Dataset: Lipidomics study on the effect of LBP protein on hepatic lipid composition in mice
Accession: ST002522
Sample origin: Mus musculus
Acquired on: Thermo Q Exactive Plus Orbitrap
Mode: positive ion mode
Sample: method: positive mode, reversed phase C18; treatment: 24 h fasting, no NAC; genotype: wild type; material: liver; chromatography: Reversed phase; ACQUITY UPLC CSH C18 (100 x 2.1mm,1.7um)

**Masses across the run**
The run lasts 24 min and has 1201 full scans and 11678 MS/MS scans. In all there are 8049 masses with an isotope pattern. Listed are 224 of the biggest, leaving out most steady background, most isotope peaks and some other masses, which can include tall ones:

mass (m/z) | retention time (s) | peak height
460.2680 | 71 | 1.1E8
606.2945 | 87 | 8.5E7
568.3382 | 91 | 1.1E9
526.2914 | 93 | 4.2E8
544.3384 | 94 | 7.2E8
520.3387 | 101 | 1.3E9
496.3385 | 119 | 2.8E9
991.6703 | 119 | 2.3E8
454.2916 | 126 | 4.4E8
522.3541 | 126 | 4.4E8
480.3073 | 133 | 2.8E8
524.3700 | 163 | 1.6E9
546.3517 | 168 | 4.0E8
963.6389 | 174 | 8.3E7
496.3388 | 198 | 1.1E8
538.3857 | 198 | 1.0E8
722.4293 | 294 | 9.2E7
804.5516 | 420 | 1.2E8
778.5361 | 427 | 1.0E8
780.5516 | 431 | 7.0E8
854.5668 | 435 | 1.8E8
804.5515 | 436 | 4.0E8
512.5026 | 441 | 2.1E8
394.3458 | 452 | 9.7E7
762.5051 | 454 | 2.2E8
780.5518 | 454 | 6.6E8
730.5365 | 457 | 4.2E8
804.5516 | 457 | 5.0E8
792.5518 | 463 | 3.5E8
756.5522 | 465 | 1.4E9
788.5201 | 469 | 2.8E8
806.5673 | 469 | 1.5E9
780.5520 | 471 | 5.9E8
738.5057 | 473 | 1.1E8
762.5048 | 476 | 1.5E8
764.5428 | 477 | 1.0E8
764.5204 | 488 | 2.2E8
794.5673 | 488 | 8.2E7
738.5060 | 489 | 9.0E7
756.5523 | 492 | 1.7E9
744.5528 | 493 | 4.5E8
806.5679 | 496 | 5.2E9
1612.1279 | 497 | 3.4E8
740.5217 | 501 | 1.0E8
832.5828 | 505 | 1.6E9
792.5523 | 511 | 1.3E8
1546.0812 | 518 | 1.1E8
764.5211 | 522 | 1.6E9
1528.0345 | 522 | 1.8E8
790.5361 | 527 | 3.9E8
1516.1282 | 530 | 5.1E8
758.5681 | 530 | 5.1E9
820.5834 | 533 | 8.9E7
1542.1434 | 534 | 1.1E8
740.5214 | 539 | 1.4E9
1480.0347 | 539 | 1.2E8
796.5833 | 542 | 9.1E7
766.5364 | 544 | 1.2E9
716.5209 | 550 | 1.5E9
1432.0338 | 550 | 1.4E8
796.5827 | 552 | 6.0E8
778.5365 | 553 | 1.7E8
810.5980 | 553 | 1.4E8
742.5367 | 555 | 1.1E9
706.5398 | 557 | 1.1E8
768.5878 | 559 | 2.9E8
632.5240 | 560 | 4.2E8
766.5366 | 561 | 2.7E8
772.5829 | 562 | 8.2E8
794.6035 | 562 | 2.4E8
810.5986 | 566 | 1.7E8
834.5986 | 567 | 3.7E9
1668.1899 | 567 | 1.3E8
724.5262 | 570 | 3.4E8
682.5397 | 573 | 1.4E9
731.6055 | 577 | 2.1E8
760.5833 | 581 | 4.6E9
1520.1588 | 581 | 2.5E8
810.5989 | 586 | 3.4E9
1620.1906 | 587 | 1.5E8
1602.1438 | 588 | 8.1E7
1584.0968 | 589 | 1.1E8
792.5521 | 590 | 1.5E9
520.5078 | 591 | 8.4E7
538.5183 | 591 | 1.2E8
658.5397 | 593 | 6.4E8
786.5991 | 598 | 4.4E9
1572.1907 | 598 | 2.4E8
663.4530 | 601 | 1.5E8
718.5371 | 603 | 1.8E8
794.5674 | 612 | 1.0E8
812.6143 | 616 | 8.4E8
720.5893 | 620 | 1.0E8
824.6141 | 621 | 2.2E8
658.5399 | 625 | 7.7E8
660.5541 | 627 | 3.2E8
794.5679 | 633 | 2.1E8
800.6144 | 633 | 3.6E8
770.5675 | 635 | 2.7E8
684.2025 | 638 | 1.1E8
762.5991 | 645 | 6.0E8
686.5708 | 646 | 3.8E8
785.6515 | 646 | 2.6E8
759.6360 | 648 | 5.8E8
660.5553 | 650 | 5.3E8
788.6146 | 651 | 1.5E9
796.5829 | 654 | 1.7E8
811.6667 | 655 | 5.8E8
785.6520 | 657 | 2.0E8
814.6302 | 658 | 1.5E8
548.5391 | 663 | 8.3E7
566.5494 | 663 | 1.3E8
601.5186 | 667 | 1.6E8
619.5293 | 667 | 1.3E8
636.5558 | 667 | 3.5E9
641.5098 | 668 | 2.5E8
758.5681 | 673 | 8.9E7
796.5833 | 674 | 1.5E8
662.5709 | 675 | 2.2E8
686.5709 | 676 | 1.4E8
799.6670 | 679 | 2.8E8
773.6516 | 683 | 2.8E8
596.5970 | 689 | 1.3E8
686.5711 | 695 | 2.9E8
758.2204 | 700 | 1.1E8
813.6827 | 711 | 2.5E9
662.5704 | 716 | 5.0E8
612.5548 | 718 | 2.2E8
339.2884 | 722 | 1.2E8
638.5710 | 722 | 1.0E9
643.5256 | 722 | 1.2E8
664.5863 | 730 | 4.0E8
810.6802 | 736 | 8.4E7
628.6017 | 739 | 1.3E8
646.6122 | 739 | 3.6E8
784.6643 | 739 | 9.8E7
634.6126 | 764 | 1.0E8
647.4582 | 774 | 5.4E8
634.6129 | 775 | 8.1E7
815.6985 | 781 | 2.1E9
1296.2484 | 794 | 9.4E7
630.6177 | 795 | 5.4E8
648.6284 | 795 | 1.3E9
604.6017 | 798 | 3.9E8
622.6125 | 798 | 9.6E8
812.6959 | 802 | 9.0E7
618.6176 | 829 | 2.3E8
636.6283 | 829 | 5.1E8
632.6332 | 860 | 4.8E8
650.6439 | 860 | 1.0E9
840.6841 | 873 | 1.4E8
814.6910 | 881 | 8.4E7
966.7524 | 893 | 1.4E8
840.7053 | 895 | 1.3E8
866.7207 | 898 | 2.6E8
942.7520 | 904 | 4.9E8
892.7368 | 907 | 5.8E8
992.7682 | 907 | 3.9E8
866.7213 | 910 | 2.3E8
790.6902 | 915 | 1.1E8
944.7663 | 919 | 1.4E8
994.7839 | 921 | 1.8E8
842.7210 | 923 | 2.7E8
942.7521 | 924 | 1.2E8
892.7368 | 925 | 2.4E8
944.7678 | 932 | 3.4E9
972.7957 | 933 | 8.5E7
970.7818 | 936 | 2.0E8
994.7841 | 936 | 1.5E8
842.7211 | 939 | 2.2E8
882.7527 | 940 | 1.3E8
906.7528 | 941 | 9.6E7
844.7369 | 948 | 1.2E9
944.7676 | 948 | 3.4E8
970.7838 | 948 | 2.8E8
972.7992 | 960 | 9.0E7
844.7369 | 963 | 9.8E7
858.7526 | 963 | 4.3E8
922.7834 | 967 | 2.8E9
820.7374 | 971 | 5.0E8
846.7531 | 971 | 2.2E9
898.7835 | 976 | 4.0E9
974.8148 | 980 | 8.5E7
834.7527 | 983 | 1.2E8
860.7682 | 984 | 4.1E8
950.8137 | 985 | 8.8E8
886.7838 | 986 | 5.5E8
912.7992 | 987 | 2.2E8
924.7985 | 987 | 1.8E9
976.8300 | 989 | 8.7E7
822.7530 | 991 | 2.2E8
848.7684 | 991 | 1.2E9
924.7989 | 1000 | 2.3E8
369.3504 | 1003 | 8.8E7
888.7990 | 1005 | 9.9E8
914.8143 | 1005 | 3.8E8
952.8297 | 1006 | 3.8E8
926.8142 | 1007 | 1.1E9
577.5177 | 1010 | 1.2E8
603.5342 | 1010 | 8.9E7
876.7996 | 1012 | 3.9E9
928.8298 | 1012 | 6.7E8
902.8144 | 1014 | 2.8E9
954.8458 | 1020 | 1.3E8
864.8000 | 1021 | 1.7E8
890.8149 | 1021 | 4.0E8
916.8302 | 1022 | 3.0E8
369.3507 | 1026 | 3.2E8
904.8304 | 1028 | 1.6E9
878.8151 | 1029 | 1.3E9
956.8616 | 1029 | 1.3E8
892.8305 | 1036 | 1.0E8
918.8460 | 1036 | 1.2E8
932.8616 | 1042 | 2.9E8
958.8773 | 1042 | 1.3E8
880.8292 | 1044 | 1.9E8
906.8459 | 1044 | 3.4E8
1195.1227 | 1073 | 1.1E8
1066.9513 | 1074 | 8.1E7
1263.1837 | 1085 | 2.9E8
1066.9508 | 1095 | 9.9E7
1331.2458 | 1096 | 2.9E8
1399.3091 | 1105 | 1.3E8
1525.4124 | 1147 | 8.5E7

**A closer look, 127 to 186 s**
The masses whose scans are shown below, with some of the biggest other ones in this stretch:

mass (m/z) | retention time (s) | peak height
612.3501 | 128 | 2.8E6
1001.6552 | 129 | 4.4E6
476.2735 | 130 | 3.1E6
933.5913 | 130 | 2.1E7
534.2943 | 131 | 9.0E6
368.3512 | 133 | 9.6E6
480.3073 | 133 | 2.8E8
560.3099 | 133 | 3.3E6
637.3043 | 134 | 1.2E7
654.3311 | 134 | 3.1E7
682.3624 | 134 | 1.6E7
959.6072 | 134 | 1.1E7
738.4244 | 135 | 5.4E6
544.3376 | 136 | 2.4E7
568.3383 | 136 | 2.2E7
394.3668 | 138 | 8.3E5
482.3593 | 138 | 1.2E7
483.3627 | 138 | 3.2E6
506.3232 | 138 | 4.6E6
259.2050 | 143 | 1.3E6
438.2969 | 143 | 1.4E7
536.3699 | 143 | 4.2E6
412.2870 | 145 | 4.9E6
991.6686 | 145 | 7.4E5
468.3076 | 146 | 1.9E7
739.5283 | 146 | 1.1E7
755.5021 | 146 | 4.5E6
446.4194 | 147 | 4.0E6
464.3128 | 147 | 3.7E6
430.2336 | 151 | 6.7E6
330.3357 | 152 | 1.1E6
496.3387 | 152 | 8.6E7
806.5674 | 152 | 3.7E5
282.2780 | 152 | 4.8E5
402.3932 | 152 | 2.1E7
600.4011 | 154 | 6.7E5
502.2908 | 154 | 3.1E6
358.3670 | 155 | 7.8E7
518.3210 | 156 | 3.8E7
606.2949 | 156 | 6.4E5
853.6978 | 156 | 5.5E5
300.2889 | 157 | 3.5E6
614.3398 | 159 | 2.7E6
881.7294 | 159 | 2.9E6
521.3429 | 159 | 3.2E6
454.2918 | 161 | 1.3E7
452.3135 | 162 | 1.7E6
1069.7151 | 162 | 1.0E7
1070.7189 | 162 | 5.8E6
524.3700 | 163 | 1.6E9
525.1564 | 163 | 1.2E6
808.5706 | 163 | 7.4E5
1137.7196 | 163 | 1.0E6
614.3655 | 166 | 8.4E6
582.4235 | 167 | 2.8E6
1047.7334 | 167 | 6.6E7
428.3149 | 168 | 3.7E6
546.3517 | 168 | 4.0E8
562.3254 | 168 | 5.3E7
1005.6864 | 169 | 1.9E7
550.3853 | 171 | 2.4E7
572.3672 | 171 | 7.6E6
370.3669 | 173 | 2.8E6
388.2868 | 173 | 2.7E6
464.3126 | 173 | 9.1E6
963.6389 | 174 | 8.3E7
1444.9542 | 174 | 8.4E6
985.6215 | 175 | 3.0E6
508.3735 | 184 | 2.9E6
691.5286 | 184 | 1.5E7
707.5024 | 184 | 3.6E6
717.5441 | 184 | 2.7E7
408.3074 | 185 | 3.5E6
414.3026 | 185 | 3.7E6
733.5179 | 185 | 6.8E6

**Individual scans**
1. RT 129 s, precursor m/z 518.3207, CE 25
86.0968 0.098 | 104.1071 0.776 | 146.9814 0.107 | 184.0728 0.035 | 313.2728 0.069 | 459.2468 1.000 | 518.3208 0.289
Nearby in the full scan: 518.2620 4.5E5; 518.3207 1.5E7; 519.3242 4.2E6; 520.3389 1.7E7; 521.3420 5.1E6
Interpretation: LPC 16:0, C24H50NO7P, [M+Na]+ (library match). Belongs to lysophosphatidylcholine.
Fragment ions: 86.0968 C5H12N+ | 104.1071 C5H14NO+ | 146.9814 C2H5NaO4P+ | 313.2728 C19H37O3+ | 518.3208 C24H50NNaO7P+ (precursor)

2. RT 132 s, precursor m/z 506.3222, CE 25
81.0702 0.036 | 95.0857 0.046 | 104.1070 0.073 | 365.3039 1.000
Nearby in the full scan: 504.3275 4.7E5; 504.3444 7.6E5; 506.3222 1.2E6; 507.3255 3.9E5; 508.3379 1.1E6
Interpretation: [M+H]+ of LPE 20:2, C25H48NO7P (rule-based lipid annotation).
Fragment ions: 95.0857 C7H11+

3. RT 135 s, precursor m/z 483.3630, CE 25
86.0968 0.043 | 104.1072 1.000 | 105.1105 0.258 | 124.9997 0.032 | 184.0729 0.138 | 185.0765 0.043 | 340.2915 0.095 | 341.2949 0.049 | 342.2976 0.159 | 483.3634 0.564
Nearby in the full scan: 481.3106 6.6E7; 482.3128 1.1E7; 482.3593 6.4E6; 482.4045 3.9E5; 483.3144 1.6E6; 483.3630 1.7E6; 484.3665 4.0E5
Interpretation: A weak lead: LPC O-16:0, C24H52NO6P, [M+H]+. The selected precursor is its M+1 isotope peak.

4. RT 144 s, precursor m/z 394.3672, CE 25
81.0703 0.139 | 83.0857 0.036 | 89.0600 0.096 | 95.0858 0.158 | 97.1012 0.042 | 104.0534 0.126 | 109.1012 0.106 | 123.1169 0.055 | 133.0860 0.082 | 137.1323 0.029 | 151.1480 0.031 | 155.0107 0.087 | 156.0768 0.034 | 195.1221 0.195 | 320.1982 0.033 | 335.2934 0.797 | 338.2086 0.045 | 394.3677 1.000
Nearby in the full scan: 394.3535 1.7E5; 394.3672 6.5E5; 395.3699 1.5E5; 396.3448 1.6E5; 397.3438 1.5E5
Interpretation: Likely formula C25H48NO2 ([M]+, ion C25H48NO2+).

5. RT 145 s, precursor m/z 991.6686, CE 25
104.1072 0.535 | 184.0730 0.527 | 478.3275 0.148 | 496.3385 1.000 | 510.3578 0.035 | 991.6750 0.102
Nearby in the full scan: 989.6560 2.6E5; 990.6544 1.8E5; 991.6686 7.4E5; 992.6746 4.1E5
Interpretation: The ion is C48H101N2O14P2+. Likely class: Glycerophospholipids.
Fragment ions: 104.1072 C5H14NO+ | 184.0730 C5H15NO4P+ | 991.6750 C48H101N2O14P2+ (precursor)

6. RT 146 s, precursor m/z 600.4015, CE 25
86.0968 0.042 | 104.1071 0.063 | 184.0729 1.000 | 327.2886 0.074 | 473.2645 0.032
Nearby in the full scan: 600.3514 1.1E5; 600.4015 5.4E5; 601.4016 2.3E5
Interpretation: Fragments are those of a lysophosphatidylcholine. Mass fits LPC 24:4, C32H58NO7P, as [M+H]+.
Fragment ions: 86.0968 C5H12N+ | 104.1071 C5H14NO+ | 184.0729 C5H15NO4P+ | 327.2886 C20H39O3+

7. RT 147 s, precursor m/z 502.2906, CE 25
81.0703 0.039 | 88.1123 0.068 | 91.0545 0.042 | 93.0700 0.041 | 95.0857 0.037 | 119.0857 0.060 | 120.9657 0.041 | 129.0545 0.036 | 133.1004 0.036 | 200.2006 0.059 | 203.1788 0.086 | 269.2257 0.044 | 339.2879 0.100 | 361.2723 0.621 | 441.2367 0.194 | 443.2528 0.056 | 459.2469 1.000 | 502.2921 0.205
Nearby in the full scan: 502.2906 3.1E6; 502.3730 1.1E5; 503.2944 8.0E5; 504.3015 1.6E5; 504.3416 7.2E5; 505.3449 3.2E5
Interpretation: Best ion formula, uncertain: C23H46NNaO7P+. Likely class: Glycerophospholipids.
Fragment ions: 88.1123 C5H14N+ | 91.0545 C7H7+ | 93.0700 C7H9+ | 119.0857 C9H11+ | 200.2006 C12H26NO+ | 339.2879 C19H40NaO3+ | 361.2723 C21H38NaO3+ | 441.2367 C21H39NaO6P+ | 443.2528 C21H41NaO6P+ | 459.2469 C21H41NaO7P+ | 502.2921 C23H46NNaO7P+ (precursor)

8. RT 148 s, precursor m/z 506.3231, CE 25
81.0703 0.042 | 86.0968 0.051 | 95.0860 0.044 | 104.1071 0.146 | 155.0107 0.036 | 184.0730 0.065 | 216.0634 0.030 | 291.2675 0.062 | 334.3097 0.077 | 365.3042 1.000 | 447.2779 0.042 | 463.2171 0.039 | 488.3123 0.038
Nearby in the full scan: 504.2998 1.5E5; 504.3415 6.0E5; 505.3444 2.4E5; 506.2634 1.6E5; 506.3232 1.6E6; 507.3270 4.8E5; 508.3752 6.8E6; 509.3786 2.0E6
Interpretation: The ion is C25H49NO7P+. Likely class: Glycerophospholipids.
Fragment ions: 81.0703 C6H9+ | 86.0968 C5H12N+ | 95.0860 C7H11+ | 104.1071 C5H14NO+ | 184.0730 C5H15NO4P+ | 291.2675 C20H35O+ | 334.3097 C22H40NO+ | 365.3042 C23H41O3+

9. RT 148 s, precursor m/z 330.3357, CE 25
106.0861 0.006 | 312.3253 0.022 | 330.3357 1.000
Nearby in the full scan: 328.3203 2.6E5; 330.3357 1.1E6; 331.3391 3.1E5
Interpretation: The ion is C20H44NO2+.
Fragment ions: 312.3253 C20H42NO+ | 330.3357 C20H44NO2+ (precursor)

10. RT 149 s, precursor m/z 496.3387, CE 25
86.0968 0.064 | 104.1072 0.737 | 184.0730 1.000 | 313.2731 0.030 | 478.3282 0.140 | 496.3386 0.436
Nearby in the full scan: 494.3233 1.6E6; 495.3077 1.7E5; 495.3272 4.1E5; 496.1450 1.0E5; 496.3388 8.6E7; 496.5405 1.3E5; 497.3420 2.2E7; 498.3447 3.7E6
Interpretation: lysophosphatidylcholine; LPC 16:0; C24H50NO7P; [M+H]+. Branching and the place of the chain on the backbone are not determined.
Fragment ions: 86.0968 C5H12N+ | 104.1072 C5H14NO+ | 184.0730 C5H15NO4P+ | 478.3282 C24H49NO6P+ | 496.3386 C24H51NO7P+ (precursor)

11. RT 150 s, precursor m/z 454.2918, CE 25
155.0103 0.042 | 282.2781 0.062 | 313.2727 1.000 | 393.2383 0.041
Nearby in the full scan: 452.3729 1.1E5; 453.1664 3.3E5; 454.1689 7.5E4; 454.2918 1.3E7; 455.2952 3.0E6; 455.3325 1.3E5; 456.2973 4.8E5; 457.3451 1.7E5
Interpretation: [M+H]+ of LPE 16:0, C21H44NO7P (rule-based lipid annotation).
Fragment ions: 155.0103 C3H8O5P+

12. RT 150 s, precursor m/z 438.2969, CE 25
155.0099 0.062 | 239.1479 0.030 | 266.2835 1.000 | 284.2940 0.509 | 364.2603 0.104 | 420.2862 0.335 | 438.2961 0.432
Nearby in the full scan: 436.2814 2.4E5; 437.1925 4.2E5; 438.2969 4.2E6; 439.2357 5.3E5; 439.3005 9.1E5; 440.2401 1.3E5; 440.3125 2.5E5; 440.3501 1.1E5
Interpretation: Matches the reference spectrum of LPE O-16:1: C21H44NO6P, ion [M+H]+. Class: ether lysophosphatidylethanolamine.
Fragment ions: 155.0099 C3H8O5P+ | 266.2835 C18H36N+ | 284.2940 C18H38NO+ | 364.2603 C18H39NO4P+ | 420.2862 C21H43NO5P+ | 438.2961 C21H45NO6P+ (precursor)

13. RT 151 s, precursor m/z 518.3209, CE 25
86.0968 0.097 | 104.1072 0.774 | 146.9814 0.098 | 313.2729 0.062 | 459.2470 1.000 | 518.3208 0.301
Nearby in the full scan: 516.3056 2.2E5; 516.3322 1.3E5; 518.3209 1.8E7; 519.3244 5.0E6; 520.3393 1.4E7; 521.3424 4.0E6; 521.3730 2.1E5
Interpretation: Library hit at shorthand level: LPC 16:0 | C24H50NO7P | [M+Na]+. Class: lysophosphatidylcholine.
Fragment ions: 86.0968 C5H12N+ | 104.1072 C5H14NO+ | 146.9814 C2H5NaO4P+ | 313.2729 C19H37O3+ | 459.2470 C21H41NaO7P+ | 518.3208 C24H50NNaO7P+ (precursor)

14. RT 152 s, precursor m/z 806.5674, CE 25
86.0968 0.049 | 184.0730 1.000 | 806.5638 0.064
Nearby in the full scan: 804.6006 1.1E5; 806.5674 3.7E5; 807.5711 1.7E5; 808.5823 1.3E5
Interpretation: Level 3: PC 38:6 | C46H80NO8P | [M+H]+. Only the total of carbons and double bonds is known.
Fragment ions: 86.0968 C5H12N+ | 184.0730 C5H15NO4P+ | 806.5638 C46H81NO8P+ (precursor)

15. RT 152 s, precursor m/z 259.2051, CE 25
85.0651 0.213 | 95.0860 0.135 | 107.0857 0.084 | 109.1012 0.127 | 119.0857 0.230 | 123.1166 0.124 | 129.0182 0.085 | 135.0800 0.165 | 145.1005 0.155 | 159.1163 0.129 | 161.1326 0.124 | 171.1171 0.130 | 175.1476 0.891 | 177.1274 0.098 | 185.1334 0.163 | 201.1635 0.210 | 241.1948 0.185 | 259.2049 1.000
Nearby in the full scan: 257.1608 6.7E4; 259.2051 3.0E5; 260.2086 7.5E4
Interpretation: The ion is C18H27O+. Likely class: Prenol lipids.
Fragment ions: 85.0651 C5H9O+ | 95.0860 C7H11+ | 107.0857 C8H11+ | 109.1012 C8H13+ | 119.0857 C9H11+ | 123.1166 C9H15+ | 135.0800 C9H11O+ | 145.1005 C11H13+ | 159.1163 C12H15+ | 161.1326 C12H17+ | 171.1171 C13H15+ | 175.1476 C13H19+ | 177.1274 C12H17O+ | 185.1334 C14H17+ | 201.1635 C15H21+ | 241.1948 C18H25+ | 259.2049 C18H27O+ (precursor)

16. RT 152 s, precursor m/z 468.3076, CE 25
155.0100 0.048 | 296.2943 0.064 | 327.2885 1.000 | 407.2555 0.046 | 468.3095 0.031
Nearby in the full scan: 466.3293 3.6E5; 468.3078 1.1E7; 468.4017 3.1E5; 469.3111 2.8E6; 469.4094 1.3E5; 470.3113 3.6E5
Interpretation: Lipid: LPE 17:0 (C22H46NO7P, [M+H]+).
Fragment ions: 155.0100 C3H8O5P+ | 296.2943 C19H38NO+ | 327.2885 C20H39O3+ | 407.2555 C20H40O6P+ | 468.3095 C22H47NO7P+ (precursor)

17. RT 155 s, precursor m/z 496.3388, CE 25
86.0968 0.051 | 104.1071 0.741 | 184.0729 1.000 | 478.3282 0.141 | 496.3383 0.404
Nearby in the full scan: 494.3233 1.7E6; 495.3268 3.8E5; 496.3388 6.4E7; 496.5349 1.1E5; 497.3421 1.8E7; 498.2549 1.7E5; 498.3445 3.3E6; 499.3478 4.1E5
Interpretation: [M+H]+ of LPC 16:0, C24H50NO7P (rule-based lipid annotation).
Fragment ions: 86.0968 C5H12N+ | 104.1071 C5H14NO+ | 184.0729 C5H15NO4P+ | 478.3282 C24H49NO6P+ | 496.3383 C24H51NO7P+ (precursor)

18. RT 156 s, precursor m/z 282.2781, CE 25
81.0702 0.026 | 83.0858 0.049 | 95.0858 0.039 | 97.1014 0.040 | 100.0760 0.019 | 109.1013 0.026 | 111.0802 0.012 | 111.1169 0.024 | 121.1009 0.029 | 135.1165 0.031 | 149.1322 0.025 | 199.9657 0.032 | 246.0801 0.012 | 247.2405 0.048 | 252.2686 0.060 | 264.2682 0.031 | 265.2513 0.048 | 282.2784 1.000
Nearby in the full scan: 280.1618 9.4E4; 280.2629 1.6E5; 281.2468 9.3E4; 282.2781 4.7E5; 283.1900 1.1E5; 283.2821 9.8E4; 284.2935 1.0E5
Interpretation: The ion is C18H36NO+.
Candidates for C18H35NO [M+H]+, with the chance of each: CCCCCCCCCCCCCC=CCC(N)C=O (in silico) (0.16) | other (0.84)
Fragment ions: 81.0702 C6H9+ | 83.0858 C6H11+ | 95.0858 C7H11+ | 97.1014 C7H13+ | 100.0760 C5H10NO+ | 109.1013 C8H13+ | 111.0802 C7H11O+ | 111.1169 C8H15+ | 121.1009 C9H13+ | 135.1165 C10H15+ | 149.1322 C11H17+ | 252.2686 C17H34N+ | 264.2682 C18H34N+ | 282.2784 C18H36NO+ (precursor)

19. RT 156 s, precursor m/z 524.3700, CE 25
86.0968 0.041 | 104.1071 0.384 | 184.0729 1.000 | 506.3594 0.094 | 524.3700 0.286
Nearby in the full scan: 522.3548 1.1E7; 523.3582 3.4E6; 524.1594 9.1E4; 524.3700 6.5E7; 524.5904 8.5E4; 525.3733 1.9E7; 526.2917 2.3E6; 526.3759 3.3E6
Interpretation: [M+H]+ of LPC 18:0, C26H54NO7P (rule-based lipid annotation).
Fragment ions: 86.0968 C5H12N+ | 104.1071 C5H14NO+ | 184.0729 C5H15NO4P+ | 506.3594 C26H53NO6P+ | 524.3700 C26H55NO7P+ (precursor)

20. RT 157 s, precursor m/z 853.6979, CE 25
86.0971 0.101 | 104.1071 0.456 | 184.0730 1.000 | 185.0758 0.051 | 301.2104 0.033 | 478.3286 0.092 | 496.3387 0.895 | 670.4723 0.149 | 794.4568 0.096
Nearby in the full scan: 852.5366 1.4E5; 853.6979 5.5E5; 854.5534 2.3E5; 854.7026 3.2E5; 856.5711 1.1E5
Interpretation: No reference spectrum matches. No formula scored well. Small ions: 104.1071 C5H14NO+, 86.0971 C5H12N+.

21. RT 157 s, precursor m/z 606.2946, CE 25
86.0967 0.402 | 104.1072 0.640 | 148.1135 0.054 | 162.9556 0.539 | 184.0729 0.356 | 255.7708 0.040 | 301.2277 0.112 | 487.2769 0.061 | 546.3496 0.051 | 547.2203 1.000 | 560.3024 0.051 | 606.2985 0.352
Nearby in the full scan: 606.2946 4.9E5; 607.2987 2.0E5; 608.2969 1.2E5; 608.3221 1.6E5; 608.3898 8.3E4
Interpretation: The ion is C30H50KNO7P+. This ion alone may not settle the call.
Fragment ions: 86.0967 C5H12N+ | 104.1072 C5H14NO+ | 162.9556 C2H5KO4P+ | 487.2769 C27H45KO3P+ | 606.2985 C30H50KNO7P+ (precursor)

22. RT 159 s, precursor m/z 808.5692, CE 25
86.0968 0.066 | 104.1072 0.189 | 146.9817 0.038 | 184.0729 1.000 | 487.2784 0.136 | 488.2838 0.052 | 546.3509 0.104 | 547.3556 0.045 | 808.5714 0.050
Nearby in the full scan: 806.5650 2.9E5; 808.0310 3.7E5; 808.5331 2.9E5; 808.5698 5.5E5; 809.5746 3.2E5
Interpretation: Likely formula C42H82NO11P ([M+H]+, ion C42H83NO11P+).
Fragment ions: 86.0968 C5H12N+ | 104.1072 C5H14NO+ | 184.0729 C5H15NO4P+ | 808.5714 C42H83NO11P+ (precursor)

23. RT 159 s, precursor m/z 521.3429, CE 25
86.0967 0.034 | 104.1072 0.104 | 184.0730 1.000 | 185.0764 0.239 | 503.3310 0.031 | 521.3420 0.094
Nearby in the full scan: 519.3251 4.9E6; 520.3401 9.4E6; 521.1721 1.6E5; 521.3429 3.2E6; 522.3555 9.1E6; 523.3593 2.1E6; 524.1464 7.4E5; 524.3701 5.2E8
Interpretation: Probably LPC 18:2, C26H50NO7P, as [M+H]+. The selected precursor is its M+1 isotope peak.

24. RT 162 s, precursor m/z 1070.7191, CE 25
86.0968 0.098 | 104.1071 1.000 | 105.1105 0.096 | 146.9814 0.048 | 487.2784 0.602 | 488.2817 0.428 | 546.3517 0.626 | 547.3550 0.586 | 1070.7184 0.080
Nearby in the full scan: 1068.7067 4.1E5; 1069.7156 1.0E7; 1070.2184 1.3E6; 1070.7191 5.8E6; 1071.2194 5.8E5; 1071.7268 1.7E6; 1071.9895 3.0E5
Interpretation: The ion is C52H108N2NaO14P2+. The selected precursor is its M+1 isotope peak.

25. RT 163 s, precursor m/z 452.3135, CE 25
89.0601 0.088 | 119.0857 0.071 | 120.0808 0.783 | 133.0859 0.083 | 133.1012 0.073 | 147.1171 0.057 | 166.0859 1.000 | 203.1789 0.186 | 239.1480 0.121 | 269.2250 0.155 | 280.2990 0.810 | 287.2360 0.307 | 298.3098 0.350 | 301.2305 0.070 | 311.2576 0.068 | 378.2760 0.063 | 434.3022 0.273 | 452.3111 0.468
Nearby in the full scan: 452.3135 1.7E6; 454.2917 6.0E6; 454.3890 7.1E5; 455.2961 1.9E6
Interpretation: A weak lead: FA 20:4 amide of phenylalanine, C29H41NO3, [M+H]+.

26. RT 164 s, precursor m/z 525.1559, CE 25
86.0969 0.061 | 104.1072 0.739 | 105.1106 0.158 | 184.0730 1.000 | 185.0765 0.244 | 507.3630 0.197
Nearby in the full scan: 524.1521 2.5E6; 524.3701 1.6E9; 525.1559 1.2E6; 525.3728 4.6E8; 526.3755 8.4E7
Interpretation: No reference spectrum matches. Formula candidates: C19H29N2O15+ 0.22. Small ions: 104.1072 C5H14NO+, 86.0969 C5H12N+. The spectrum may be mixed.

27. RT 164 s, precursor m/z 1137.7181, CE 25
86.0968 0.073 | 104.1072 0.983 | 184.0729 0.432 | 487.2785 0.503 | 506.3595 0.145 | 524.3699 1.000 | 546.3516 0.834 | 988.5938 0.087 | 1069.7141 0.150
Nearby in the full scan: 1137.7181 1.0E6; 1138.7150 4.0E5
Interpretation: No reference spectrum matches. No formula scored well. Small ions: 104.1072 C5H14NO+, 86.0968 C5H12N+.

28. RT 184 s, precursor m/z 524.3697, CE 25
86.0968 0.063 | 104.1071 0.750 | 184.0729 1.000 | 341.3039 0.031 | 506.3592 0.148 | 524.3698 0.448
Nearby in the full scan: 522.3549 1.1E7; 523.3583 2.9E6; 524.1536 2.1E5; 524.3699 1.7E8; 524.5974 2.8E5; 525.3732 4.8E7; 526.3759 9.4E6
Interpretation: Level 3: LPC 18:0 | C26H54NO7P | [M+H]+.
Fragment ions: 86.0968 C5H12N+ | 104.1071 C5H14NO+ | 184.0729 C5H15NO4P+ | 506.3592 C26H53NO6P+ | 524.3698 C26H55NO7P+ (precursor)

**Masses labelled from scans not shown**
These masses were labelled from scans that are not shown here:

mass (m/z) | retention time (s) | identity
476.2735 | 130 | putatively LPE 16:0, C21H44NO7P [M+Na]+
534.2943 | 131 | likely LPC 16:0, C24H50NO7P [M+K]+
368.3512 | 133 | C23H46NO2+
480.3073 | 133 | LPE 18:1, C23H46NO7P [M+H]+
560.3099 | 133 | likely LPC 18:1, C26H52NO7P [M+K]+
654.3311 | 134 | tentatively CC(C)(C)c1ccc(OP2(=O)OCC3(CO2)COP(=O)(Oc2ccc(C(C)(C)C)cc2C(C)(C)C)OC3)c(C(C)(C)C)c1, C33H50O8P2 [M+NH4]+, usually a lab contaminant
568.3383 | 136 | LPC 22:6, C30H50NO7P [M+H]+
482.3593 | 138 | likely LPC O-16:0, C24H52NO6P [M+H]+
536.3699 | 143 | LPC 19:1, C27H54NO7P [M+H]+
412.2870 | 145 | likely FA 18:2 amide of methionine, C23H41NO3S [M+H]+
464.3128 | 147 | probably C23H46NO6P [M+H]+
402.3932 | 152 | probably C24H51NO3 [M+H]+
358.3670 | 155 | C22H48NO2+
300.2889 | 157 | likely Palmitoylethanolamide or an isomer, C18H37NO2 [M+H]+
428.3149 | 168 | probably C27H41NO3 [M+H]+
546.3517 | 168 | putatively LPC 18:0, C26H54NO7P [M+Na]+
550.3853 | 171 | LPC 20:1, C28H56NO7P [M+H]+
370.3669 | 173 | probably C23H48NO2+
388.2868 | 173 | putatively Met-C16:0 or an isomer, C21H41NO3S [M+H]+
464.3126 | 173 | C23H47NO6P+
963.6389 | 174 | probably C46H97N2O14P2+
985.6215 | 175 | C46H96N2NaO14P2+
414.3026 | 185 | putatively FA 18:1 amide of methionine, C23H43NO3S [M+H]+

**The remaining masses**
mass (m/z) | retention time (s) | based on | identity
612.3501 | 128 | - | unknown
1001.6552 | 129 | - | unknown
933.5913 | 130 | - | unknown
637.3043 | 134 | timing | probably [M+H]+ of the molecule that gives 654.3311 (C33H50O8P2), usually a lab contaminant
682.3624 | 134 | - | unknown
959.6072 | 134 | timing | probably [2M+H]+ of the molecule that gives 480.3073 (LPE 18:1)
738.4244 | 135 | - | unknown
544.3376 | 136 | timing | probably [M+Na]+ of the molecule that gives 560.3099 (likely LPC 18:1)
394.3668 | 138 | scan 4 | probably C25H48NO2 [M]+
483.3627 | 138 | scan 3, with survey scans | probably an isotope peak of 482.3593
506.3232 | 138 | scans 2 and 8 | LPE 20:2, C25H48NO7P [M+H]+
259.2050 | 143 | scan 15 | C18H27O+
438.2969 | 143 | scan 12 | putatively LPE O-16:1, C21H44NO6P [M+H]+
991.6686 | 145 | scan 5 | C48H101N2O14P2+
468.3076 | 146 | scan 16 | LPE 17:0, C22H46NO7P [M+H]+
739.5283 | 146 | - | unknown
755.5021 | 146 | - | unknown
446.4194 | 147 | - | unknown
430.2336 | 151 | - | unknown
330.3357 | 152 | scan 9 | C20H44NO2+
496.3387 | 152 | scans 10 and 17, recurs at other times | LPC 16:0, C24H50NO7P [M+H]+ (perhaps background, or a peak's tail)
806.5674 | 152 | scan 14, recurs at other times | PC 38:6, C46H80NO8P [M+H]+ (perhaps background, or a peak's tail)
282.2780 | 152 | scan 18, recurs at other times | C18H36NO+ (perhaps background, or a peak's tail)
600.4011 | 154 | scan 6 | LPC 24:4, C32H58NO7P [M+H]+
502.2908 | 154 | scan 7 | tentatively C23H46NNaO7P+
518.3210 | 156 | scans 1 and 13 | putatively LPC 16:0, C24H50NO7P [M+Na]+
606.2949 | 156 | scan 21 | probably C30H50KNO7P+
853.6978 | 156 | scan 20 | unknown
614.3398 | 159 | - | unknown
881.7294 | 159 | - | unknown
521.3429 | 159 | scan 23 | perhaps an isotope peak of C26H51NO7P+
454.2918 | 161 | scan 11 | LPE 16:0, C21H44NO7P [M+H]+
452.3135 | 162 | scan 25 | tentatively FA 20:4 amide of phenylalanine, C29H41NO3 [M+H]+
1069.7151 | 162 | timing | probably [2M+Na]+ of the molecule that gives 524.3700 (LPC 18:0)
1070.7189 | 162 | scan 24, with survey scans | probably an isotope peak of 1069.7151
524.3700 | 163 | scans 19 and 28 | LPC 18:0, C26H54NO7P [M+H]+
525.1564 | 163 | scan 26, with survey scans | probably an isotope peak of 524.1500
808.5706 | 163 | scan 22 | probably C42H82NO11P [M+H]+
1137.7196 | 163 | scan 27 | unknown
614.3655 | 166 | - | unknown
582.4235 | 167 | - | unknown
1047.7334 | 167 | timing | probably [2M+H]+ of the molecule that gives 524.3700 (LPC 18:0)
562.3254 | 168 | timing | probably [M+K]+ of the molecule that gives 546.3517 (putatively LPC 18:0)
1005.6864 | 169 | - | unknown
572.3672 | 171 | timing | probably [M+Na]+ of the molecule that gives 550.3853 (LPC 20:1)
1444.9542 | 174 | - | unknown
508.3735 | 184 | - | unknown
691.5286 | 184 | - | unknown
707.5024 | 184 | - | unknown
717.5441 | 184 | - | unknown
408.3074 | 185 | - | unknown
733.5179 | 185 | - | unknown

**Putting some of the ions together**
- At 133 s, 2 masses probably come from one molecule, LPE 18:1 (C23H46NO7P): 480.3073 [M+H]+ and 959.6072 [2M+H]+.
- At 133 s, 2 masses probably come from one molecule, likely LPC 18:1 (C26H52NO7P): 560.3099 [M+K]+ and 544.3376 [M+Na]+.
- At 134 s, 2 masses probably come from one molecule, tentatively CC(C)(C)c1ccc(OP2(=O)OCC3(CO2)COP(=O)(Oc2ccc(C(C)(C)C)cc2C(C)(C)C)OC3)c(C(C)(C)C)c1 (C33H50O8P2), usually a lab contaminant: 654.3311 [M+NH4]+ and 637.3043 [M+H]+.
- At 163 s, 3 masses probably come from one molecule, LPC 18:0 (C26H54NO7P): 524.3700 [M+H]+, 1047.7334 [2M+H]+ and 1069.7151 [2M+Na]+.
- At 168 s, 2 masses probably come from one molecule, putatively LPC 18:0 (C26H54NO7P): 546.3517 [M+Na]+ and 562.3254 [M+K]+.
- At 171 s, 2 masses probably come from one molecule, LPC 20:1 (C28H56NO7P): 550.3853 [M+H]+ and 572.3672 [M+Na]+.